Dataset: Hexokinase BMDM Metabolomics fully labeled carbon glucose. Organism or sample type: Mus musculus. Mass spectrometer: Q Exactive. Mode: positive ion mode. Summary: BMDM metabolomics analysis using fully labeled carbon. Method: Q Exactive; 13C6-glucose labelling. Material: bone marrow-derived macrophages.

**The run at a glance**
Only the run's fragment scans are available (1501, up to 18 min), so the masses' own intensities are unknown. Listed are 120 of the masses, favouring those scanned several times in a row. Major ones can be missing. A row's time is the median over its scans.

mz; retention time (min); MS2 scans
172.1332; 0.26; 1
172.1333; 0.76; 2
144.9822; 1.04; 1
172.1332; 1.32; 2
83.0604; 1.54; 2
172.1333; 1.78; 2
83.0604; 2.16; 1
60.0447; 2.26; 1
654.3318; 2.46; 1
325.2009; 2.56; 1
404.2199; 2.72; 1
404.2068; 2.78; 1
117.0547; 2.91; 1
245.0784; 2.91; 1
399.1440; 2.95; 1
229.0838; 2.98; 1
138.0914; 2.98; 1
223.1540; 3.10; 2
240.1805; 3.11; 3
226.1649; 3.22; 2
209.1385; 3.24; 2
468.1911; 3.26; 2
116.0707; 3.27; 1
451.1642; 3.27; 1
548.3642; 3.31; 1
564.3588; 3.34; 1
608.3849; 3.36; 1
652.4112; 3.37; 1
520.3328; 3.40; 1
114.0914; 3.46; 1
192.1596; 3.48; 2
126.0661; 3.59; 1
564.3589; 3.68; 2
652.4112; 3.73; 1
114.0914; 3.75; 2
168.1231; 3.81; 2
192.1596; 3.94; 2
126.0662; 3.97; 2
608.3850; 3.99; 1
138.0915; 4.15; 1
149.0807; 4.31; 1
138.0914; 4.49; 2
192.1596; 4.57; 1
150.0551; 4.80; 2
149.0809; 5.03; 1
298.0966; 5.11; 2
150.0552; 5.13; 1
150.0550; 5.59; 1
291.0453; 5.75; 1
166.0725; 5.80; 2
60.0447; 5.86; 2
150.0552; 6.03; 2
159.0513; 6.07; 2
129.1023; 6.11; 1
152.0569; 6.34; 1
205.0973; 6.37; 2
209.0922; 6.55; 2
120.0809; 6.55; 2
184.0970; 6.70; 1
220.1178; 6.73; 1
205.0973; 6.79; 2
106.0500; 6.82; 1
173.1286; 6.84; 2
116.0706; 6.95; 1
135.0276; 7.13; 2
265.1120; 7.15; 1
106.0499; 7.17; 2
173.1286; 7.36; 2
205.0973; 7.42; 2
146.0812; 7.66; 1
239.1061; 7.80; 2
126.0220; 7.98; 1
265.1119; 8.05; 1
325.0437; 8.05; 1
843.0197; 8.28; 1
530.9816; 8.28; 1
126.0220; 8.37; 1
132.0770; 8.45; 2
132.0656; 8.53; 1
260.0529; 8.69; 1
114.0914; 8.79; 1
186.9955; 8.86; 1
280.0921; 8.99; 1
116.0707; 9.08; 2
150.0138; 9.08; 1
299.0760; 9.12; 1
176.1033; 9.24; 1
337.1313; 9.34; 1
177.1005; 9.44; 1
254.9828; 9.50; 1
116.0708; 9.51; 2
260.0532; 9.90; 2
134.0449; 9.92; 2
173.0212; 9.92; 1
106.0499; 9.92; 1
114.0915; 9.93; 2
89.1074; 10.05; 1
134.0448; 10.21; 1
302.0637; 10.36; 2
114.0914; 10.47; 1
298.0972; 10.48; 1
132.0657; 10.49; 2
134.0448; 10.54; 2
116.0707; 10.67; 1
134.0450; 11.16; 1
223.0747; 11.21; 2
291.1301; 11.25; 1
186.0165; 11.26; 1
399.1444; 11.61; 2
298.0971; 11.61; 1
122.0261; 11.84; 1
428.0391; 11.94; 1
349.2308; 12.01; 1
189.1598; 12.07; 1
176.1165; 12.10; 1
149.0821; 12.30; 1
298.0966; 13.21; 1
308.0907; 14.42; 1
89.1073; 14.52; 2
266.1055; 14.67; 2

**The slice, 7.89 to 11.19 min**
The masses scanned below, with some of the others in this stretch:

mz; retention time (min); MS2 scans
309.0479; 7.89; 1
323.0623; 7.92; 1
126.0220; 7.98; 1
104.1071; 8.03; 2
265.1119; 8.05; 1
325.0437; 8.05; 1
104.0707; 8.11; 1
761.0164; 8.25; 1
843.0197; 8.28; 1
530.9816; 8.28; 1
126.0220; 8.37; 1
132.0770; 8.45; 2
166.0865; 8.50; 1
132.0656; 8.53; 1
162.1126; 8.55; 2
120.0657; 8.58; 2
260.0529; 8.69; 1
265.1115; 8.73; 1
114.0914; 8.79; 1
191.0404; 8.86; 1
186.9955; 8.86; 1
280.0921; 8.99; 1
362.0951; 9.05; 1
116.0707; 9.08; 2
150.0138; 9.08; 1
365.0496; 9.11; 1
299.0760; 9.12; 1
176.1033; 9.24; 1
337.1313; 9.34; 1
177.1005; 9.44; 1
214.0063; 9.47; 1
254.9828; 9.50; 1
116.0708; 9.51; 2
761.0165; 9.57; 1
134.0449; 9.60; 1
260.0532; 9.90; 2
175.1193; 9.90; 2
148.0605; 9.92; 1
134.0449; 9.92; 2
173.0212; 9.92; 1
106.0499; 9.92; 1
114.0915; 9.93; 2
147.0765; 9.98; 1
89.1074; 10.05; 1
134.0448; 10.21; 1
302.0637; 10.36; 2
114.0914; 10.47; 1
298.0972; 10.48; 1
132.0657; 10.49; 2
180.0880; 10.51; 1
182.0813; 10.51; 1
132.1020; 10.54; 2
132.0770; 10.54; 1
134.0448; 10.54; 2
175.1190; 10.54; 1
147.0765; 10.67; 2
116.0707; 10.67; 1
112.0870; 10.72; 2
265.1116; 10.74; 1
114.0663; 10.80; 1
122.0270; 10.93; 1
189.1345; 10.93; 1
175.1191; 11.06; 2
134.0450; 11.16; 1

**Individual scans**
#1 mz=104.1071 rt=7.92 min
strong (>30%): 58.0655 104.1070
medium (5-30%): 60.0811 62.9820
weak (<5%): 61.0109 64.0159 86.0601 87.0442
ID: Composition C5H14NO+; not identified further. Confidence 1.00. Class: Organonitrogen compounds.
Fragment ions:
m/z 58.0655 C3H8N+ (C2H6O lost)
m/z 60.0811 C3H10N+ (C2H4O lost)
m/z 104.1070 precursor

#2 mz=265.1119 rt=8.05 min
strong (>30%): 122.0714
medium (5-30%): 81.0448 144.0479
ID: Composition C12H17N4OS+; not identified further. Confidence 1.00.
Fragment ions:
m/z 81.0448 C4H5N2+
m/z 122.0714 C6H8N3+
m/z 144.0479 C6H10NOS+

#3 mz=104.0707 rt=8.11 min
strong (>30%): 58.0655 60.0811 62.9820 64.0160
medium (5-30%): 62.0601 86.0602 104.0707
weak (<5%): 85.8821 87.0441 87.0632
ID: Likely formula C4H9NO2 ([M+H]+, ion C4H10NO2+). Confidence 0.97.
Ranked candidates for C4H9NO2 [M+H]+:
gamma-Aminobutyric acid, NCCCC(=O)O 0.19
2-aminobutyric acid, CCC(N)C(=O)O 0.03
none of these 0.78
Fragment ions:
m/z 58.0655 C3H8N+ (CH2O2 lost)
m/z 60.0811 C3H10N+ (CO2 lost)
m/z 62.0601 C2H8NO+ (C2H2O lost)
m/z 86.0602 C4H8NO+ (H2O lost)
m/z 87.0441 C4H7O2+ (NH3 lost)
m/z 104.0707 precursor

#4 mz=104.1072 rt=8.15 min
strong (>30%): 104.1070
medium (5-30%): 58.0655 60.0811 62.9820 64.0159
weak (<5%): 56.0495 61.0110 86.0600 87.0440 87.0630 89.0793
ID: Choline, C[N+](C)(C)CCO; C5H14NO, [M]+. No standard was run. Confidence 0.92. Class: Organonitrogen compounds.
Ranked candidates for C5H14NO [M]+:
Choline, C[N+](C)(C)CCO 0.92
none of these 0.08
Fragment ions:
m/z 56.0495 C3H6N+
m/z 58.0655 C3H8N+ dimethyliminium
m/z 60.0811 C3H10N+ protonated trimethylamine
m/z 104.1070 precursor

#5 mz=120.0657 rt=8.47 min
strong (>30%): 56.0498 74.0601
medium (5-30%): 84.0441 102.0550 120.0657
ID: Likely formula C4H9NO3 ([M+H]+, ion C4H10NO3+). Confidence 1.00. Class: Carboxylic acids and derivatives.
Fragment ions:
m/z 56.0498 C3H6N+ (CH2O2 + H2O lost)
m/z 74.0601 C3H8NO+ (CH2O2 lost)
m/z 84.0441 C4H6NO+ (2 H2O lost)
m/z 102.0550 C4H8NO2+ (H2O lost)
m/z 120.0657 precursor

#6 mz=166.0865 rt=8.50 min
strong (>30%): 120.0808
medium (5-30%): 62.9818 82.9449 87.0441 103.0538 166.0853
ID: Likely formula C9H11NO2 ([M+H]+, ion C9H12NO2+). Confidence 0.97.
Ranked candidates for C9H11NO2 [M+H]+:
Phenylalanine, NC(Cc1ccccc1)C(=O)O 0.21
none of these 0.79
Fragment ions:
m/z 87.0441 C4H7O2+ (C5H5N lost)
m/z 103.0538 C8H7+ (CH5NO2 lost)
m/z 120.0808 C8H10N+ (CH2O2 lost)
m/z 166.0853 precursor

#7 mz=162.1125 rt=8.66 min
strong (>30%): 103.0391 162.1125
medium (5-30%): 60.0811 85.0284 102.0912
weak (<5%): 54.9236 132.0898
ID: Composition C7H16NO3+; not identified further. Confidence 1.00.
Fragment ions:
m/z 60.0811 C3H10N+
m/z 85.0284 C4H5O2+
m/z 102.0912 C5H12NO+ (C2H4O2 lost)
m/z 103.0391 C4H7O3+ (C3H9N lost)
m/z 162.1125 precursor

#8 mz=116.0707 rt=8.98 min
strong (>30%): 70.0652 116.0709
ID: Likely formula C5H9NO2 ([M+H]+, ion C5H10NO2+). Confidence 0.97. Class: Carboxylic acids and derivatives.
Ranked candidates for C5H9NO2 [M+H]+:
Proline, O=C(O)C1CCCN1 0.41
Allylglycine, C=CCC(N)C(=O)O 0.03
none of these 0.56
Fragment ions:
m/z 70.0652 C4H8N+ (CH2O2 lost)
m/z 116.0709 precursor

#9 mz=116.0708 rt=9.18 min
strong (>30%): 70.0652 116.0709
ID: Likely formula C5H9NO2 ([M+H]+, ion C5H10NO2+). Confidence 0.94. Class: Carboxylic acids and derivatives.
Ranked candidates for C5H9NO2 [M+H]+:
Proline, O=C(O)C1CCCN1 0.39
Allylglycine, C=CCC(N)C(=O)O 0.03
none of these 0.58
Fragment ions:
m/z 70.0652 C4H8N+ (CH2O2 lost)
m/z 116.0709 precursor

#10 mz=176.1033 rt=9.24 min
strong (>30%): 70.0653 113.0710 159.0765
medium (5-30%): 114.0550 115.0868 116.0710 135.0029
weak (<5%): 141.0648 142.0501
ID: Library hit: Citrulline; C6H13N3O3; [M+H]+; NC(=O)NCCCC(N)C(=O)O. Class: Carboxylic acids and derivatives.
Fragment ions:
m/z 70.0653 C4H8N+
m/z 113.0710 C5H9N2O+ (CH5NO2 lost)
m/z 114.0550 C5H8NO2+ (CH6N2O lost)
m/z 115.0868 C5H11N2O+ (CH3NO2 lost)
m/z 116.0710 C5H10NO2+ from *CCCC(N)C(=O)O
m/z 159.0765 C6H11N2O3+ (NH3 lost)

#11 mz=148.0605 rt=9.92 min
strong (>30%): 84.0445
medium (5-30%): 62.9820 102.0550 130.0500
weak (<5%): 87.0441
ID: [M+H]+ of glutamic acid (C5H9NO4); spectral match. NC(CCC(=O)O)C(=O)O. Class: Carboxylic acids and derivatives.
Fragment ions:
m/z 84.0445 C4H6NO+ (CH2O2 + H2O lost)
m/z 102.0550 C4H8NO2+ (CH2O2 lost)
m/z 130.0500 C5H8NO3+ (H2O lost)

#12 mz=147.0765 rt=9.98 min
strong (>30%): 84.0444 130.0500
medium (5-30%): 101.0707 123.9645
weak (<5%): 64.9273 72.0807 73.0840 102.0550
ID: [M+H]+, C5H10N2O3, N=C(O)CCC(N)C(=O)O, Glutamine [level 2]. Class: Organic acids and derivatives / Carboxylic acids and derivatives.
Fragment ions:
m/z 84.0444 C4H6NO+ (CH5NO2 lost)
m/z 101.0707 C4H9N2O+ (CH2O2 lost)
m/z 102.0550 C4H8NO2+ (CH3NO lost)
m/z 130.0500 C5H8NO3+ (NH3 lost)

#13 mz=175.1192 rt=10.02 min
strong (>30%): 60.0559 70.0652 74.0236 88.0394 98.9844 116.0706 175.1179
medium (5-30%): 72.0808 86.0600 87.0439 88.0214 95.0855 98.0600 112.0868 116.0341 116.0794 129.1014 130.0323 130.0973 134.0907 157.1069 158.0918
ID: Likely formula C6H14N4O2 ([M+H]+, ion C6H15N4O2+). Confidence 0.91.
Ranked candidates for C6H14N4O2 [M+H]+:
Arginine, NC(N)=NCCCC(N)C(=O)O 0.46
none of these 0.54
Fragment ions:
m/z 70.0652 C4H8N+
m/z 72.0808 C4H10N+
m/z 74.0236 C2H4NO2+
m/z 86.0600 C4H8NO+ (C2H7N3O lost)
m/z 87.0439 C4H7O2+ (C2H8N4 lost)
m/z 88.0394 C3H6NO2+ (C3H9N3 lost)
m/z 98.0600 C5H8NO+ (CH7N3O lost)
m/z 112.0868 C5H10N3+ (CH5NO2 lost)
m/z 116.0706 C5H10NO2+ (CH5N3 lost)
m/z 130.0973 C5H12N3O+ (CH3NO lost)
m/z 158.0918 C6H12N3O2+ (NH3 lost)
m/z 175.1179 precursor

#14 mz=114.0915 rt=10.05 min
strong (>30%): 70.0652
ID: Likely formula C6H11NO ([M+H]+, ion C6H12NO+). Confidence 0.98.
Ranked candidates for C6H11NO [M+H]+:
2,4,5-trimethyl-2,5-dihydro-1,3-oxazole, CC1=NC(C)OC1C 0.26
none of these 0.74
Fragment ions:
m/z 70.0652 C4H8N+ (C2H4O lost)

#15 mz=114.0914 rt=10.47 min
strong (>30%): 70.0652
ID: Likely formula C6H11NO ([M+H]+, ion C6H12NO+). Confidence 0.98.
Ranked candidates for C6H11NO [M+H]+:
2,4,5-trimethyl-2,5-dihydro-1,3-oxazole, CC1=NC(C)OC1C 0.26
none of these 0.74
Fragment ions:
m/z 70.0652 C4H8N+ (C2H4O lost)

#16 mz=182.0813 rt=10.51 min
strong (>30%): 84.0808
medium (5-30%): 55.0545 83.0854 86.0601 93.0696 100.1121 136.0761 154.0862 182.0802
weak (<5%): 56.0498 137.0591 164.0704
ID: Composition C9H12NO3+; not identified further. Confidence 0.99.
Fragment ions:
m/z 55.0545 C4H7+
m/z 83.0854 C6H11+ (C3HNO3 lost)
m/z 84.0808 C5H10N+ (C4H2O3 lost)
m/z 86.0601 C4H8NO+ (C5H4O2 lost)
m/z 93.0696 C7H9+ (C2H3NO3 lost)
m/z 136.0761 C8H10NO+ (CH2O2 lost)
m/z 137.0591 C8H9O2+ (CH3NO lost)
m/z 154.0862 C8H12NO2+ (CO lost)
m/z 164.0704 C9H10NO2+ (H2O lost)
m/z 182.0802 precursor

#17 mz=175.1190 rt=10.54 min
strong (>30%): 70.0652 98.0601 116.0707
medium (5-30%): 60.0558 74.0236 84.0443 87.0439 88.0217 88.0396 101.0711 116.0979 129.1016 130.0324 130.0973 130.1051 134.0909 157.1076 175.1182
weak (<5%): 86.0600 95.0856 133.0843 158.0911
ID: [M+H]+ of C6H14N4O2. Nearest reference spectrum Arginine, N=C(N)NCCCC(N)C(=O)O; the fit is partial, so an isomer is as likely.
Fragment ions:
m/z 70.0652 C4H8N+
m/z 98.0601 C5H8NO+ (CH7N3O lost)
m/z 116.0707 C5H10NO2+ (CH5N3 lost)
m/z 130.0973 C5H12N3O+ (CH3NO lost)
m/z 157.1076 C6H13N4O+ (H2O lost)
m/z 175.1182 precursor

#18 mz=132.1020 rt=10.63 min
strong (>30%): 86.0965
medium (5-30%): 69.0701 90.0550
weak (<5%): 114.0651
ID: Likely formula C6H13NO2 ([M+H]+, ion C6H14NO2+). Confidence 0.98. Class: Carboxylic acids and derivatives.
Ranked candidates for C6H13NO2 [M+H]+:
Leucine, CC(C)CC(N)C(=O)O 0.46
Isoleucine, CCC(C)C(N)C(=O)O 0.06
none of these 0.48
Fragment ions:
m/z 69.0701 C5H9+ (CH5NO2 lost)
m/z 86.0965 C5H12N+ (CH2O2 lost)
m/z 90.0550 C3H8NO2+ (C3H6 lost)

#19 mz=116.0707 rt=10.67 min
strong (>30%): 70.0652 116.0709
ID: Proline, O=C(O)C1CCCN1; C5H9NO2, [M+H]+. No standard was run. Confidence 0.97. Class: Carboxylic acids and derivatives.
Ranked candidates for C5H9NO2 [M+H]+:
Proline, O=C(O)C1CCCN1 0.97
none of these 0.03
Fragment ions:
m/z 70.0652 C4H8N+ pyrrolinium (proline/pyrrolidine immonium)
m/z 116.0709 precursor

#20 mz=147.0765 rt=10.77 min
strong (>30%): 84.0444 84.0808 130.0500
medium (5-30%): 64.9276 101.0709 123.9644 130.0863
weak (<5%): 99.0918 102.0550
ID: Putatively Glutamine (C5H10N2O3, [M+H]+): N=C(O)CCC(N)C(=O)O.
Fragment ions:
m/z 84.0444 C4H6NO+ (CH5NO2 lost)
m/z 101.0709 C4H9N2O+ (CH2O2 lost)
m/z 102.0550 C4H8NO2+ (CH3NO lost)
m/z 130.0500 C5H8NO3+ (NH3 lost)

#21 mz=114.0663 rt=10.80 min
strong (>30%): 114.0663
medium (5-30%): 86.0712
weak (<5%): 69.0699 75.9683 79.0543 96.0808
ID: Composition C4H8N3O+; not identified further. May be an in-source fragment. Confidence 0.99.
Fragment ions:
m/z 86.0712 C3H8N3+ (CO lost)
m/z 114.0663 precursor

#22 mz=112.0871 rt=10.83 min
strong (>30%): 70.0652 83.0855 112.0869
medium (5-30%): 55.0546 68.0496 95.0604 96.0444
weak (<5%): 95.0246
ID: Likely formula C5H9N3 ([M+H]+, ion C5H10N3+). Confidence 0.97.
Ranked candidates for C5H9N3 [M+H]+:
2,5-dihydropyrrole-1-carboximidamide, N=C(N)N1CC=CC1 0.23
5-imino-3,4-dihydro-2H-pyridin-6-amine, N=C1CCCN=C1N 0.13
6-methyl-4,5-dihydropyrimidin-2-amine, CC1=NC(N)=NCC1 0.07
none of these 0.57
Fragment ions:
m/z 55.0546 C4H7+ (CH3N3 lost)
m/z 68.0496 C4H6N+ (CH4N2 lost)
m/z 70.0652 C4H8N+ (CH2N2 lost)
m/z 95.0604 C5H7N2+ (NH3 lost)
m/z 112.0869 precursor

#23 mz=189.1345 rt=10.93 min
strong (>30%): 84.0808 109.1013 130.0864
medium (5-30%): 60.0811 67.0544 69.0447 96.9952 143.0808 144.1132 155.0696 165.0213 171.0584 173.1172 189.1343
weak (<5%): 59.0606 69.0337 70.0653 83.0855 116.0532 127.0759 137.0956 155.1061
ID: Composition C7H17N4O2+; not identified further. Confidence 1.00. Class: Carboxylic acids and derivatives.
Fragment ions:
m/z 60.0811 C3H10N+
m/z 67.0544 C5H7+
m/z 69.0337 C4H5O+
m/z 69.0447 C3H5N2+
m/z 84.0808 C5H10N+
m/z 130.0864 C6H12NO2+ (CH5N3 lost)
m/z 143.0808 C6H11N2O2+ (CH6N2 lost)
m/z 144.1132 C6H14N3O+ (CH3NO lost)
m/z 189.1343 precursor

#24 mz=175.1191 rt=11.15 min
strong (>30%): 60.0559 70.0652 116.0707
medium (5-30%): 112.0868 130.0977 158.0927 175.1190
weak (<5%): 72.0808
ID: C6H14N4O2, seen as [M+H]+. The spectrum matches Arginine, N=C(N)NCCCC(N)C(=O)O (MSI level 2). Class: Carboxylic acids and derivatives.
Fragment ions:
m/z 70.0652 C4H8N+
m/z 72.0808 C4H10N+
m/z 112.0868 C5H10N3+ (CH5NO2 lost)
m/z 116.0707 C5H10NO2+ from *CCCC(N)C(=O)O
m/z 130.0977 C5H12N3O+ (CH3NO lost)
m/z 158.0927 C6H12N3O2+ (NH3 lost)
m/z 175.1190 precursor

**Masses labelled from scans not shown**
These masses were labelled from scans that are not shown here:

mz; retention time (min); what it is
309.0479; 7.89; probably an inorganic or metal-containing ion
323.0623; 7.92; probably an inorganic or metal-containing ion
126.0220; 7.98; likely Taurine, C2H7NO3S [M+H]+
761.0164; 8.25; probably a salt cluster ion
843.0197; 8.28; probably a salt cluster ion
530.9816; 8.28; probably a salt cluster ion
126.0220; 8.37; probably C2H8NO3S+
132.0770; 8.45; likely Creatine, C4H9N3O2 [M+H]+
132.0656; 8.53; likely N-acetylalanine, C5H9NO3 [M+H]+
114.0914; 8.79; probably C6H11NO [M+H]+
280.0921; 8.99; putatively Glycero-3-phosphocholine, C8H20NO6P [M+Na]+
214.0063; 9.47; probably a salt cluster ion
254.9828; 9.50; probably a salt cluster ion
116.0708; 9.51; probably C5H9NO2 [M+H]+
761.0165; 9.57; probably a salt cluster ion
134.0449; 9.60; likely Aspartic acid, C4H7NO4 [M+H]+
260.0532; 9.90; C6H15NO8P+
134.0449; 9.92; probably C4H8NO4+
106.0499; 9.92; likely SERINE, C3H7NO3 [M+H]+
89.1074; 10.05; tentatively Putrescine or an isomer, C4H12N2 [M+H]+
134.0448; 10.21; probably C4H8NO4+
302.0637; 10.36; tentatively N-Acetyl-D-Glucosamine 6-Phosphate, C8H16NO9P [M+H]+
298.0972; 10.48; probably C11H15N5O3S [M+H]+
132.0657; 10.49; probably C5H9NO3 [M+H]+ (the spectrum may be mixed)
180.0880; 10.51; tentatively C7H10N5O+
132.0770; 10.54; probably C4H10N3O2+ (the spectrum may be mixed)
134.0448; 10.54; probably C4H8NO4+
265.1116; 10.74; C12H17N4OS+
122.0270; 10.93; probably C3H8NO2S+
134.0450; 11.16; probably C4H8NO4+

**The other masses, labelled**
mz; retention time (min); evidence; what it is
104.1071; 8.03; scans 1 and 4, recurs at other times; Choline, C5H14NO [M]+ (perhaps background, or a peak's tail)
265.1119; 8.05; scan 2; C12H17N4OS+
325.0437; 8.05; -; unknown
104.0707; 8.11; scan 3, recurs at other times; probably C4H9NO2 [M+H]+ (perhaps background, or a peak's tail)
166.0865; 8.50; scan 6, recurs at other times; probably C9H11NO2 [M+H]+ (perhaps background, or a peak's tail)
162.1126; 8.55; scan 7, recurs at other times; C7H16NO3+ (perhaps background, or a peak's tail)
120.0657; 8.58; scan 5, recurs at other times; probably C4H9NO3 [M+H]+ (perhaps background, or a peak's tail)
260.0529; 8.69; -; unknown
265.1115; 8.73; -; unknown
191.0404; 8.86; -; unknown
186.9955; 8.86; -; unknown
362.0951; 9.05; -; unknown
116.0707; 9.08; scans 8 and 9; probably C5H9NO2 [M+H]+
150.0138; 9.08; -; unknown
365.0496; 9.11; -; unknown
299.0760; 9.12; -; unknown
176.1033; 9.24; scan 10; putatively Citrulline, C6H13N3O3 [M+H]+
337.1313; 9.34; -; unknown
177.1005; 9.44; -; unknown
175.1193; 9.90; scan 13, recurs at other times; probably C6H14N4O2 [M+H]+ (perhaps background, or a peak's tail)
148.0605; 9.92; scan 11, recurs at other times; putatively glutamic acid, C5H9NO4 [M+H]+ (perhaps background, or a peak's tail)
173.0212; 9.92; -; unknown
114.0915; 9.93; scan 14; probably C6H11NO [M+H]+
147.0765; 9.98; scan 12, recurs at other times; putatively Glutamine, C5H10N2O3 [M+H]+ (perhaps background, or a peak's tail)
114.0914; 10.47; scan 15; probably C6H11NO [M+H]+
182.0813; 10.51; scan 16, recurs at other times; C9H12NO3+ (perhaps background, or a peak's tail)
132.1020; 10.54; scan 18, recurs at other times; probably C6H13NO2 [M+H]+ (perhaps background, or a peak's tail)
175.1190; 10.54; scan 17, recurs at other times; tentatively Arginine or an isomer, C6H14N4O2 [M+H]+ (perhaps background, or a peak's tail)
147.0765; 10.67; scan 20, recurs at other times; putatively Glutamine, C5H10N2O3 [M+H]+ (perhaps background, or a peak's tail)
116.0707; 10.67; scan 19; Proline, C5H9NO2 [M+H]+
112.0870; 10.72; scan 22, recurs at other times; probably C5H9N3 [M+H]+ (perhaps background, or a peak's tail)
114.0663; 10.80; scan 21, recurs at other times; C4H8N3O+ (perhaps background, or a peak's tail)
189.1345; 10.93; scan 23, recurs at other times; C7H17N4O2+ (perhaps background, or a peak's tail)
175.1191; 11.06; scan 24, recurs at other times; putatively Arginine, C6H14N4O2 [M+H]+ (perhaps background, or a peak's tail)